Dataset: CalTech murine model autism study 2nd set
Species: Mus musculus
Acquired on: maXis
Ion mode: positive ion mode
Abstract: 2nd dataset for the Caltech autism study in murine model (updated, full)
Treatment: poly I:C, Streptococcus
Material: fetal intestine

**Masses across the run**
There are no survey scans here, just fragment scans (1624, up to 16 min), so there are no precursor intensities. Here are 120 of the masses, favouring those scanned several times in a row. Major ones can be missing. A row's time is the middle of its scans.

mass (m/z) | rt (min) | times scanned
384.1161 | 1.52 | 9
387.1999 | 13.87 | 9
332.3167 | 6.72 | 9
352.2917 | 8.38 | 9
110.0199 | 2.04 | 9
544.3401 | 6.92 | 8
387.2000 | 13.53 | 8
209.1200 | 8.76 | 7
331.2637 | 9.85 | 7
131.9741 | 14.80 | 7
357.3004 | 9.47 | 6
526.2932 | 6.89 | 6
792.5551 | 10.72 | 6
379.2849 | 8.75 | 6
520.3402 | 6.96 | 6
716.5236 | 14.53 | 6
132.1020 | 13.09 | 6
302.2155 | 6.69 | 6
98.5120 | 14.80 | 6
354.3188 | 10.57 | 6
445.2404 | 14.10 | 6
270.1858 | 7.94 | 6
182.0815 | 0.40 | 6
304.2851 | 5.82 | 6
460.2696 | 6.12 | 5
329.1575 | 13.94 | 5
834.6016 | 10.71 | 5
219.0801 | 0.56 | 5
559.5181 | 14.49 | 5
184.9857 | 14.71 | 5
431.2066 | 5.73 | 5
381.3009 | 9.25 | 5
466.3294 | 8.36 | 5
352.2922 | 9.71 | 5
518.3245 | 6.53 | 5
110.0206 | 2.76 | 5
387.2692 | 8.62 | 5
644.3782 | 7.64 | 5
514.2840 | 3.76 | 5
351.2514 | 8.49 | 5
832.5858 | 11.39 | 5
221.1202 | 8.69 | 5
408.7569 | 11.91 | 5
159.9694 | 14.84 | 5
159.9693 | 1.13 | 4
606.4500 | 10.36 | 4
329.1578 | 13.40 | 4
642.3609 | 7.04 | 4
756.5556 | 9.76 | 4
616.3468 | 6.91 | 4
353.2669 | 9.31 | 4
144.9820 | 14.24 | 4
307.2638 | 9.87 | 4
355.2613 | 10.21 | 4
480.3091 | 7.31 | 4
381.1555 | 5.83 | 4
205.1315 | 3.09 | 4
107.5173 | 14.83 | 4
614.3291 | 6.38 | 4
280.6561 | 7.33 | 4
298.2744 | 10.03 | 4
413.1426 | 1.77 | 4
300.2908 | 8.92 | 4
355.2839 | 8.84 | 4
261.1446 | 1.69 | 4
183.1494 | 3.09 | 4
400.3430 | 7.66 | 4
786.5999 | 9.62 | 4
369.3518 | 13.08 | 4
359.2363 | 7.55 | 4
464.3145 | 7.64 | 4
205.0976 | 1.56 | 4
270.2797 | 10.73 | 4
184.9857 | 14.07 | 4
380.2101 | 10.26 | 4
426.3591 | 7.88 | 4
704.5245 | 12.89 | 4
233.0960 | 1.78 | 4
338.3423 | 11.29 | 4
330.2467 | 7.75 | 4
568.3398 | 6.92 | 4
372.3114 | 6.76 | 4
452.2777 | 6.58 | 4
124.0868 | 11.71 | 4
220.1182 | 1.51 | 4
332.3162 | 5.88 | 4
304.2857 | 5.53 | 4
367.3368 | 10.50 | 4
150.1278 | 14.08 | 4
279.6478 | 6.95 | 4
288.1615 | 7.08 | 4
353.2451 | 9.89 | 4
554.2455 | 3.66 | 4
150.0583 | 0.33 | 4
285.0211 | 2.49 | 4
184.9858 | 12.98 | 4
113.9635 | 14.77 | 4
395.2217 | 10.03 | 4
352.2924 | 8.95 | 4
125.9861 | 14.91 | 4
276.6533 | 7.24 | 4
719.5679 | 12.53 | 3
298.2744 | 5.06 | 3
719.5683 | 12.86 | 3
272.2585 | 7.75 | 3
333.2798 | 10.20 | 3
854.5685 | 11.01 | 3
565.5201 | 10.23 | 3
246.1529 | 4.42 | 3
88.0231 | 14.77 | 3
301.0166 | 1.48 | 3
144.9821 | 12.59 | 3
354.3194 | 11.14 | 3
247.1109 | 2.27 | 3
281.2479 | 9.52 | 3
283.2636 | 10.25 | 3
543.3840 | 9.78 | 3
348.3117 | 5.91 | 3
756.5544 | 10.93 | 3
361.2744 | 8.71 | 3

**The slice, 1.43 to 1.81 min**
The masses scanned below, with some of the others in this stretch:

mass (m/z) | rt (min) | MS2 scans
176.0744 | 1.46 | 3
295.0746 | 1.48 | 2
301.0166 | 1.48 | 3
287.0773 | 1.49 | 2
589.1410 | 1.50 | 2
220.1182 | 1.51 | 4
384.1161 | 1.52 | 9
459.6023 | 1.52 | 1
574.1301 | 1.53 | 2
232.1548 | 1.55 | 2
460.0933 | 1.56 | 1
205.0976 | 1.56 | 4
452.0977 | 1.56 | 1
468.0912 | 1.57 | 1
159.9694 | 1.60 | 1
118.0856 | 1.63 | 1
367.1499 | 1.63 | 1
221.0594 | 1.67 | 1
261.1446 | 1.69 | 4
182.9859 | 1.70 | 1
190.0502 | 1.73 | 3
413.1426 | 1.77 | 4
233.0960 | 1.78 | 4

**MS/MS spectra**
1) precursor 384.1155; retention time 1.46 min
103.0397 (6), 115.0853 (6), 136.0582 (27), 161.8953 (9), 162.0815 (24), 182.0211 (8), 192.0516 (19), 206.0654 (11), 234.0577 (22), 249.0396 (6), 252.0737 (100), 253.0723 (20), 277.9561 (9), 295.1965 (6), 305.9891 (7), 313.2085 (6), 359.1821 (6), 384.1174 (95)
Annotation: Neutral losses: C5H8O4 to 252.0737. Small ions: 103.0397 C4H7O3+. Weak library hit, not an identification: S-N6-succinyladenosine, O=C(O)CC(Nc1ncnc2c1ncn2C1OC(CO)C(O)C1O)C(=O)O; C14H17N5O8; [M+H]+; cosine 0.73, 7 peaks.

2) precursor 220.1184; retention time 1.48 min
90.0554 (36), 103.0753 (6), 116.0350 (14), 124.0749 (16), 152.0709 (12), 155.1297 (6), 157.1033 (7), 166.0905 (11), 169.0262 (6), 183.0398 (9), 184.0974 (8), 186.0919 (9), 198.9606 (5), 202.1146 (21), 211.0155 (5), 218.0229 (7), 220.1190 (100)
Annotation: Neutral losses: 2 H2O to 184.0974. Fragment formulas: 124.0749 C7H10NO+, 90.0554 C3H8NO2+. [M+H]+ of C9H17NO5; a weak lead is pantothenic acid, CC(C)(CO)C(O)C(=O)NCCC(=O)O or something close to it.
Structure candidates for C9H17NO5 [M+H]+, most likely first:
- 0.33 pantothenic acid, CC(C)(CO)C(O)C(=O)NCCC(=O)O
- 0.07 3-[(2,4-dihydroxy-4-methylpentanoyl)amino]propanoic acid, CC(C)(O)CC(O)C(=O)NCCC(=O)O
- 0.05 3-[(2,5-dihydroxy-4-methylpentanoyl)amino]propanoic acid, CC(CO)CC(O)C(=O)NCCC(=O)O
- 0.55 not listed

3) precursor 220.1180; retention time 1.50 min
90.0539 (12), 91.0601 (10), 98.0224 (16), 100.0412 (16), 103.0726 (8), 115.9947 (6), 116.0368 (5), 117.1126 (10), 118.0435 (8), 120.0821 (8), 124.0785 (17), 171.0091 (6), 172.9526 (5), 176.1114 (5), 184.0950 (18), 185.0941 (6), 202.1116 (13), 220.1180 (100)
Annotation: C9H18NO5+; most likely C9H17NO5 as [M+H]+. No structure assigned.

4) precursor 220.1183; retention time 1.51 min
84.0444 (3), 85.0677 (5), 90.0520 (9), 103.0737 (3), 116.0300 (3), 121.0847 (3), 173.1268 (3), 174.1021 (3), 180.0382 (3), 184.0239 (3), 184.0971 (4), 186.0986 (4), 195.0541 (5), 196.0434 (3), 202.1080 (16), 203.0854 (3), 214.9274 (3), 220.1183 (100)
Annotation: Neutral losses: H2O to 202.1080, 2 H2O to 184.0971. Fragments: 202.1080 C9H16NO4+, 184.0971 C9H14NO3+, 84.0444 C4H6NO+. C9H18NO5+; most likely C9H17NO5 as [M+H]+. No structure assigned.

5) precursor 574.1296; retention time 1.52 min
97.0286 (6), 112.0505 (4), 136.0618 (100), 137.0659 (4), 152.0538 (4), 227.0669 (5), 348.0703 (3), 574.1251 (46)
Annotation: Assigned product ions: 136.0618 C5H6N5+, 112.0505 C4H6N3O+, 97.0286 C5H5O2+. C19H25N7O12P+; most likely C19H24N7O12P as [M+H]+. No structure assigned.
Structure candidates for C19H24N7O12P [M+H]+, most likely first:
- 0.25 Nc1ncnc2c1ncn2C1OC(CO)C(OP(=O)(O)OCC2OC(n3ccc(=O)[nH]c3=O)C(O)C2O)C1O
- 0.17 Uridylyladenosine, Nc1ncnc2c1ncn2C1OC(COP(=O)(O)OC2C(CO)OC(n3ccc(=O)[nH]c3=O)C2O)C(O)C1O
- 0.58 not listed

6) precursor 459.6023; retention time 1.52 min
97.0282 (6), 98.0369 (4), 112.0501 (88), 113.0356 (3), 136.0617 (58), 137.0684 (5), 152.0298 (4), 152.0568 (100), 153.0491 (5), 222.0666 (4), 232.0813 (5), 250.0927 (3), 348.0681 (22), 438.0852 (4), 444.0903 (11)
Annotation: Small ions: 136.0617 C5H6N5+, 112.0501 C4H6N3O+. Often a marker: 136.0617 (protonated adenine); isomers are possible.

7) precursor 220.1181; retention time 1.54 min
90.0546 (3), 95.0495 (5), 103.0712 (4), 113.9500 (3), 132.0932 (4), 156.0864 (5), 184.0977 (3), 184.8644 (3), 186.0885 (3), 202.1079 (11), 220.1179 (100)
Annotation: Neutral losses: H2O to 202.1079, 2 H2O to 184.0977. Peaks explained: 202.1079 C9H16NO4+, 95.0495 C6H7O+, 90.0546 C3H8NO2+. C9H18NO5+; most likely C9H17NO5 as [M+H]+. No structure assigned.
Structure candidates for C9H17NO5 [M+H]+, most likely first:
- 0.49 pantothenic acid, CC(C)(CO)C(O)C(=O)NCCC(=O)O
- 0.08 Hyacinthacine c4, CC1C(O)C(O)C2C(O)C(O)C(CO)N12
- 0.05 2-[(2,4-dihydroxy-3,3-dimethylbutanoyl)amino]propanoic acid, CC(NC(=O)C(O)C(C)(C)CO)C(=O)O
- 0.38 not listed

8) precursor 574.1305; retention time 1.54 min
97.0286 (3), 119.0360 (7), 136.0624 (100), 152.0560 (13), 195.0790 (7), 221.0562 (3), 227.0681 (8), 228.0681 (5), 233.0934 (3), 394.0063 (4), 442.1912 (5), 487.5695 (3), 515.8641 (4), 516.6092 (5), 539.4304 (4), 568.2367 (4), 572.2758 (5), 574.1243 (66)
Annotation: Not annotated.

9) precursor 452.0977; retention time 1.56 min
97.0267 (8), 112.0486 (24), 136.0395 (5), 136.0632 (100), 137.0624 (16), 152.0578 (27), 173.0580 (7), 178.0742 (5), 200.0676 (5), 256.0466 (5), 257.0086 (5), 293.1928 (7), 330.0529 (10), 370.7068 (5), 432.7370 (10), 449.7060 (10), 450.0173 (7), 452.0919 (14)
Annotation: Peaks explained: 256.0466 C11H6N5O3+, 136.0395 C7H6NO2+. Best ion formula, uncertain: C17H19N5O8P+.
Structure candidates for C17H18N5O8P [M+H]+, most likely first:
- 0.39 benzoyl-AMP, Nc1ncnc2c1ncn2C1OC(COP(=O)(O)OC(=O)c2ccccc2)C(O)C1O
- 0.61 not listed

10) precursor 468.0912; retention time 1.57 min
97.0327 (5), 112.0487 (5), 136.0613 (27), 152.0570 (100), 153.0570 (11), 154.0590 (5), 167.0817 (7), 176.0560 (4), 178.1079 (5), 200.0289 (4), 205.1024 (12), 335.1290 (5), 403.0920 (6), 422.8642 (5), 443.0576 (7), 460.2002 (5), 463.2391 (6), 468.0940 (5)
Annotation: Assigned product ions: 167.0817 C8H11N2O2+, 152.0570 C5H6N5O+. Best ion formula, uncertain: C17H19N5O9P+.
Structure candidates for C17H18N5O9P [M+H]+, most likely first:
- 0.39 Nc1nc2c(ncn2C2OC(COP(=O)(O)Oc3ccccc3C=O)C(O)C2O)c(=O)[nH]1
- 0.61 not listed

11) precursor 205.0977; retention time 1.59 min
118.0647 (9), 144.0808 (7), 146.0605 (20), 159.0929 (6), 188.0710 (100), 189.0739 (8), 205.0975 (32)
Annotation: Assigned ions: 188.0710 C11H10NO2+, 146.0605 C9H8NO+, 144.0808 C10H10N+, 118.0647 C8H8N+. Tryptophan, C11H12N2O2, [M+H]+, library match (level 2). SMILES NC(Cc1c[nH]c2ccccc12)C(=O)O Alternative with the same formula: O=C(O)CNCc1c[nH]c2ccccc12.

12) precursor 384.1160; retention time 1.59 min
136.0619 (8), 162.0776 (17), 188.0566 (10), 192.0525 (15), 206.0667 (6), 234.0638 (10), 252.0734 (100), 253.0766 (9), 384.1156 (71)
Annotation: Neutral losses: C5H8O4 (an anhydropentose) to 252.0734. Characteristic ions: 136.0619 protonated adenine. Putatively S-N6-succinyladenosine (C14H17N5O8, [M+H]+): O=C(O)CC(Nc1ncnc2c1ncn2C1OC(CO)C(O)C1O)C(=O)O

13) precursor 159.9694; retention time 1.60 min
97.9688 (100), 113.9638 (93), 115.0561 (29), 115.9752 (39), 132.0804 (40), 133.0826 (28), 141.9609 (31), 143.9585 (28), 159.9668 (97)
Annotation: Reads as inorganic or metal-containing ion.

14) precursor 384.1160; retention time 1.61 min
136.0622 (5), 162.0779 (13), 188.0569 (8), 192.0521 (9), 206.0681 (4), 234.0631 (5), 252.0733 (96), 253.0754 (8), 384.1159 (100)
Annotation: Fragments: 252.0733 C9H10N5O4+, 206.0681 C8H8N5O2+, 192.0521 C7H6N5O2+, 188.0569 C8H6N5O+, 162.0779 C7H8N5+, 136.0622 C5H6N5+. C14H17N5O8, seen as [M+H]+. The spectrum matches S-N6-succinyladenosine, O=C(O)CC(Nc1ncnc2c1ncn2C1OC(CO)C(O)C1O)C(=O)O (MSI level 2).

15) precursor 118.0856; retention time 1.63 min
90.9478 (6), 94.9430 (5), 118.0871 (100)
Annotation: Ion formula C5H12NO2+; adduct and structure open. This scan alone may not settle the call.

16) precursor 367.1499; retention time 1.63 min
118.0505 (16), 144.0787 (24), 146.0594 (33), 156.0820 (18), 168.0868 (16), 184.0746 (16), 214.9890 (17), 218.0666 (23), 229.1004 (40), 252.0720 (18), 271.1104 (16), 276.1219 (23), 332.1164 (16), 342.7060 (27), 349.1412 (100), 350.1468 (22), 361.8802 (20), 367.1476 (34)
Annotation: Ion formula C17H23N2O7+; adduct and structure open. This scan alone may not settle the call.

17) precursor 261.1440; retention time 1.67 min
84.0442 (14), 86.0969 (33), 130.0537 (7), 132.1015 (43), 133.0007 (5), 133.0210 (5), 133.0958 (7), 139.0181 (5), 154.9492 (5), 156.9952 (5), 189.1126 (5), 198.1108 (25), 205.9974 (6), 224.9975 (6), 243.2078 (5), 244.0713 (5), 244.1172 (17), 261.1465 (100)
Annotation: Neutral losses: NH3 to 244.1172, C5H7NO3 to 132.1015. Small ions: 86.0969 C5H12N+, 84.0442 C4H6NO+. Often a marker: 86.0969 (leucine or isoleucine immonium), 84.0442 (glutamate or glutamine fragment); isomers are possible.

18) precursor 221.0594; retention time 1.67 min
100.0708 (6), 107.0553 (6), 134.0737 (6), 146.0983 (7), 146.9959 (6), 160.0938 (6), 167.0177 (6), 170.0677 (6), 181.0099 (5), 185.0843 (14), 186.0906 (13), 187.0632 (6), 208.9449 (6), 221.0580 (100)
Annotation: Ion formula C10H10ClN4+; adduct and structure open. This scan alone may not settle the call.

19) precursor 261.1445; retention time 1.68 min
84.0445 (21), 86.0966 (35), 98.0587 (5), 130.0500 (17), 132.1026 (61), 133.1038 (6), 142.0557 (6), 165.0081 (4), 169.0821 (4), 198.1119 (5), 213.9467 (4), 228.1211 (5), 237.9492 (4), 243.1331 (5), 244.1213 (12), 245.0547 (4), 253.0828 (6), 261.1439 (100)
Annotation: Neutral losses: C5H7NO3 to 132.1026. [M+H]+ of C11H20N2O5; a weak lead is gamma-Glutamylleucine, CC(C)CC(NC(=O)CCC(N)C(=O)O)C(=O)O or something close to it. Class: Carboxylic acids and derivatives. This scan alone may not settle the call.
Structure candidates for C11H20N2O5 [M+H]+, most likely first:
- 0.39 gamma-Glutamylleucine, CC(C)CC(NC(=O)CCC(N)C(=O)O)C(=O)O
- 0.20 gamma-Glu-Ile, CCC(C)C(NC(=O)CCC(N)C(=O)O)C(=O)O
- 0.05 2-[[(4S)-4-amino-4-carboxybutanoyl]amino]hexanoic acid, CCCCC(NC(=O)CCC(N)C(=O)O)C(=O)O
- 0.36 not listed

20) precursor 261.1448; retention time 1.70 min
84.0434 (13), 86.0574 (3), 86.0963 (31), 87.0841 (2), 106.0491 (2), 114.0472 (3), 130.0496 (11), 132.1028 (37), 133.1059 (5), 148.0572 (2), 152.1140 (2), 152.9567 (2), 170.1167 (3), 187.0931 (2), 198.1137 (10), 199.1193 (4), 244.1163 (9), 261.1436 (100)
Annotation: Neutral losses: C5H7NO3 to 132.1028. [M+H]+ of C11H20N2O5; a weak lead is gamma-Glutamylleucine, CC(C)CC(NC(=O)CCC(N)C(=O)O)C(=O)O or something close to it. This scan alone may not settle the call.
Structure candidates for C11H20N2O5 [M+H]+, most likely first:
- 0.39 gamma-Glutamylleucine, CC(C)CC(NC(=O)CCC(N)C(=O)O)C(=O)O
- 0.20 gamma-Glu-Ile, CCC(C)C(NC(=O)CCC(N)C(=O)O)C(=O)O
- 0.05 2-[[(4S)-4-amino-4-carboxybutanoyl]amino]hexanoic acid, CCCCC(NC(=O)CCC(N)C(=O)O)C(=O)O
- 0.36 not listed

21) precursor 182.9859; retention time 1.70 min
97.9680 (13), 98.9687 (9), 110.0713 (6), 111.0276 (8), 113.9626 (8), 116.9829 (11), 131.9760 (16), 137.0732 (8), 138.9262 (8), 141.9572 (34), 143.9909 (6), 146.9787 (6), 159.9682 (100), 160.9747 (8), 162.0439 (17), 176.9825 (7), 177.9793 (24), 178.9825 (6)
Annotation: Reads as inorganic or metal-containing ion.

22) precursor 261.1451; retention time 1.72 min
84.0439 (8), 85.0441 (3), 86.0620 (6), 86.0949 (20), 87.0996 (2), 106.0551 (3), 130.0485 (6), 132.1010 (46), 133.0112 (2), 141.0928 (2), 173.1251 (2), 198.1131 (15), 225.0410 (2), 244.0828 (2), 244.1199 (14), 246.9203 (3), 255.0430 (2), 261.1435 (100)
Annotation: [M+H]+ of C11H20N2O5; a weak lead is gamma-Glutamylleucine, CC(C)CC(NC(=O)CCC(N)C(=O)O)C(=O)O or something close to it. Class: Carboxylic acids and derivatives. This scan alone may not settle the call.
Structure candidates for C11H20N2O5 [M+H]+, most likely first:
- 0.39 gamma-Glutamylleucine, CC(C)CC(NC(=O)CCC(N)C(=O)O)C(=O)O
- 0.26 gamma-Glu-Ile, CCC(C)C(NC(=O)CCC(N)C(=O)O)C(=O)O
- 0.06 2-[[(4S)-4-amino-4-carboxybutanoyl]amino]hexanoic acid, CCCCC(NC(=O)CCC(N)C(=O)O)C(=O)O
- 0.29 not listed

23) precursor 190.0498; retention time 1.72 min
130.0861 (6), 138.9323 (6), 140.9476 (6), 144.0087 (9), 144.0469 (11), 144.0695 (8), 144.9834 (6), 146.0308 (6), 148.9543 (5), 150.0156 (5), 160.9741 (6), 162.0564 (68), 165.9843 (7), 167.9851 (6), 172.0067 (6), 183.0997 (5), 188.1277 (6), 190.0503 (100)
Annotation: Neutral losses: C2H6O to 144.0087. Ion formula C10H8NO3+; adduct and structure open. This scan alone may not settle the call.

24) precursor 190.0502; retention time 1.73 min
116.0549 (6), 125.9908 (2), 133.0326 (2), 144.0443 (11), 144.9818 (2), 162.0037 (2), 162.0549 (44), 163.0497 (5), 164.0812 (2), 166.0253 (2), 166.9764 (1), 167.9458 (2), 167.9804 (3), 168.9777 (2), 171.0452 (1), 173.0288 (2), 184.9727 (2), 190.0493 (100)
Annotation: Neutral losses: CO to 162.0549, CH2O2 to 144.0443. C10H8NO3+; most likely C10H7NO3 as [M+H]+. No structure assigned. This scan alone may not settle the call.
Structure candidates for C10H7NO3 [M+H]+, most likely first:
- 0.12 Kynurenic acid, O=C(O)c1cc(=O)c2ccccc2[nH]1
- 0.88 not listed

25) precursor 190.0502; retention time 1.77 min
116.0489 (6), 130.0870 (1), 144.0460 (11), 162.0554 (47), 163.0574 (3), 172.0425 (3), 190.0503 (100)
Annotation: Neutral losses: CO to 162.0554, C2H2O3 to 116.0489. C10H8NO3+; most likely C10H7NO3 as [M+H]+. No structure assigned. This scan alone may not settle the call.
Structure candidates for C10H7NO3 [M+H]+, most likely first:
- 0.12 Kynurenic acid, O=C(O)c1cc(=O)c2ccccc2[nH]1
- 0.88 not listed

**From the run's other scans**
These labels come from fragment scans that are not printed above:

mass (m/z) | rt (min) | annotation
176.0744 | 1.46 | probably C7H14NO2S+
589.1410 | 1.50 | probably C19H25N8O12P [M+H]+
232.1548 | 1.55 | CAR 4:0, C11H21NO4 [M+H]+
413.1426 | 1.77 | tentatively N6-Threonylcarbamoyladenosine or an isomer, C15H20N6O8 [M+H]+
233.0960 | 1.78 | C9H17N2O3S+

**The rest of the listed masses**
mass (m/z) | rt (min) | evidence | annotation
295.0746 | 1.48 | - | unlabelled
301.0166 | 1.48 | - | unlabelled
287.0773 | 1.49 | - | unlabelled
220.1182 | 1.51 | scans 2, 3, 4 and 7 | tentatively pantothenic acid or an isomer, C9H17NO5 [M+H]+
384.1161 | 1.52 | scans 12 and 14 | putatively S-N6-succinyladenosine, C14H17N5O8 [M+H]+
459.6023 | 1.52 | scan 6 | unlabelled
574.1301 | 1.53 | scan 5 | probably C19H24N7O12P [M+H]+
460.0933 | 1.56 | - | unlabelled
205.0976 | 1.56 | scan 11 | putatively Tryptophan or an isomer, C11H12N2O2 [M+H]+
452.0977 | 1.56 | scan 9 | tentatively C17H19N5O8P+
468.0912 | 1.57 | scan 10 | tentatively C17H19N5O9P+
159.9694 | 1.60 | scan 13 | probably an inorganic or metal-containing ion
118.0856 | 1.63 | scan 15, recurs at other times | probably C5H12NO2+ (perhaps background, or a peak's tail)
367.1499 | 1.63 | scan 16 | probably C17H23N2O7+
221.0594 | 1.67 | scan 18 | probably C10H10ClN4+
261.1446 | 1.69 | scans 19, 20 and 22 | tentatively gamma-Glutamylleucine or an isomer, C11H20N2O5 [M+H]+
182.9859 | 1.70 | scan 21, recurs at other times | probably an inorganic or metal-containing ion (perhaps background, or a peak's tail)
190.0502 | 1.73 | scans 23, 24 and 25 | probably C10H7NO3 [M+H]+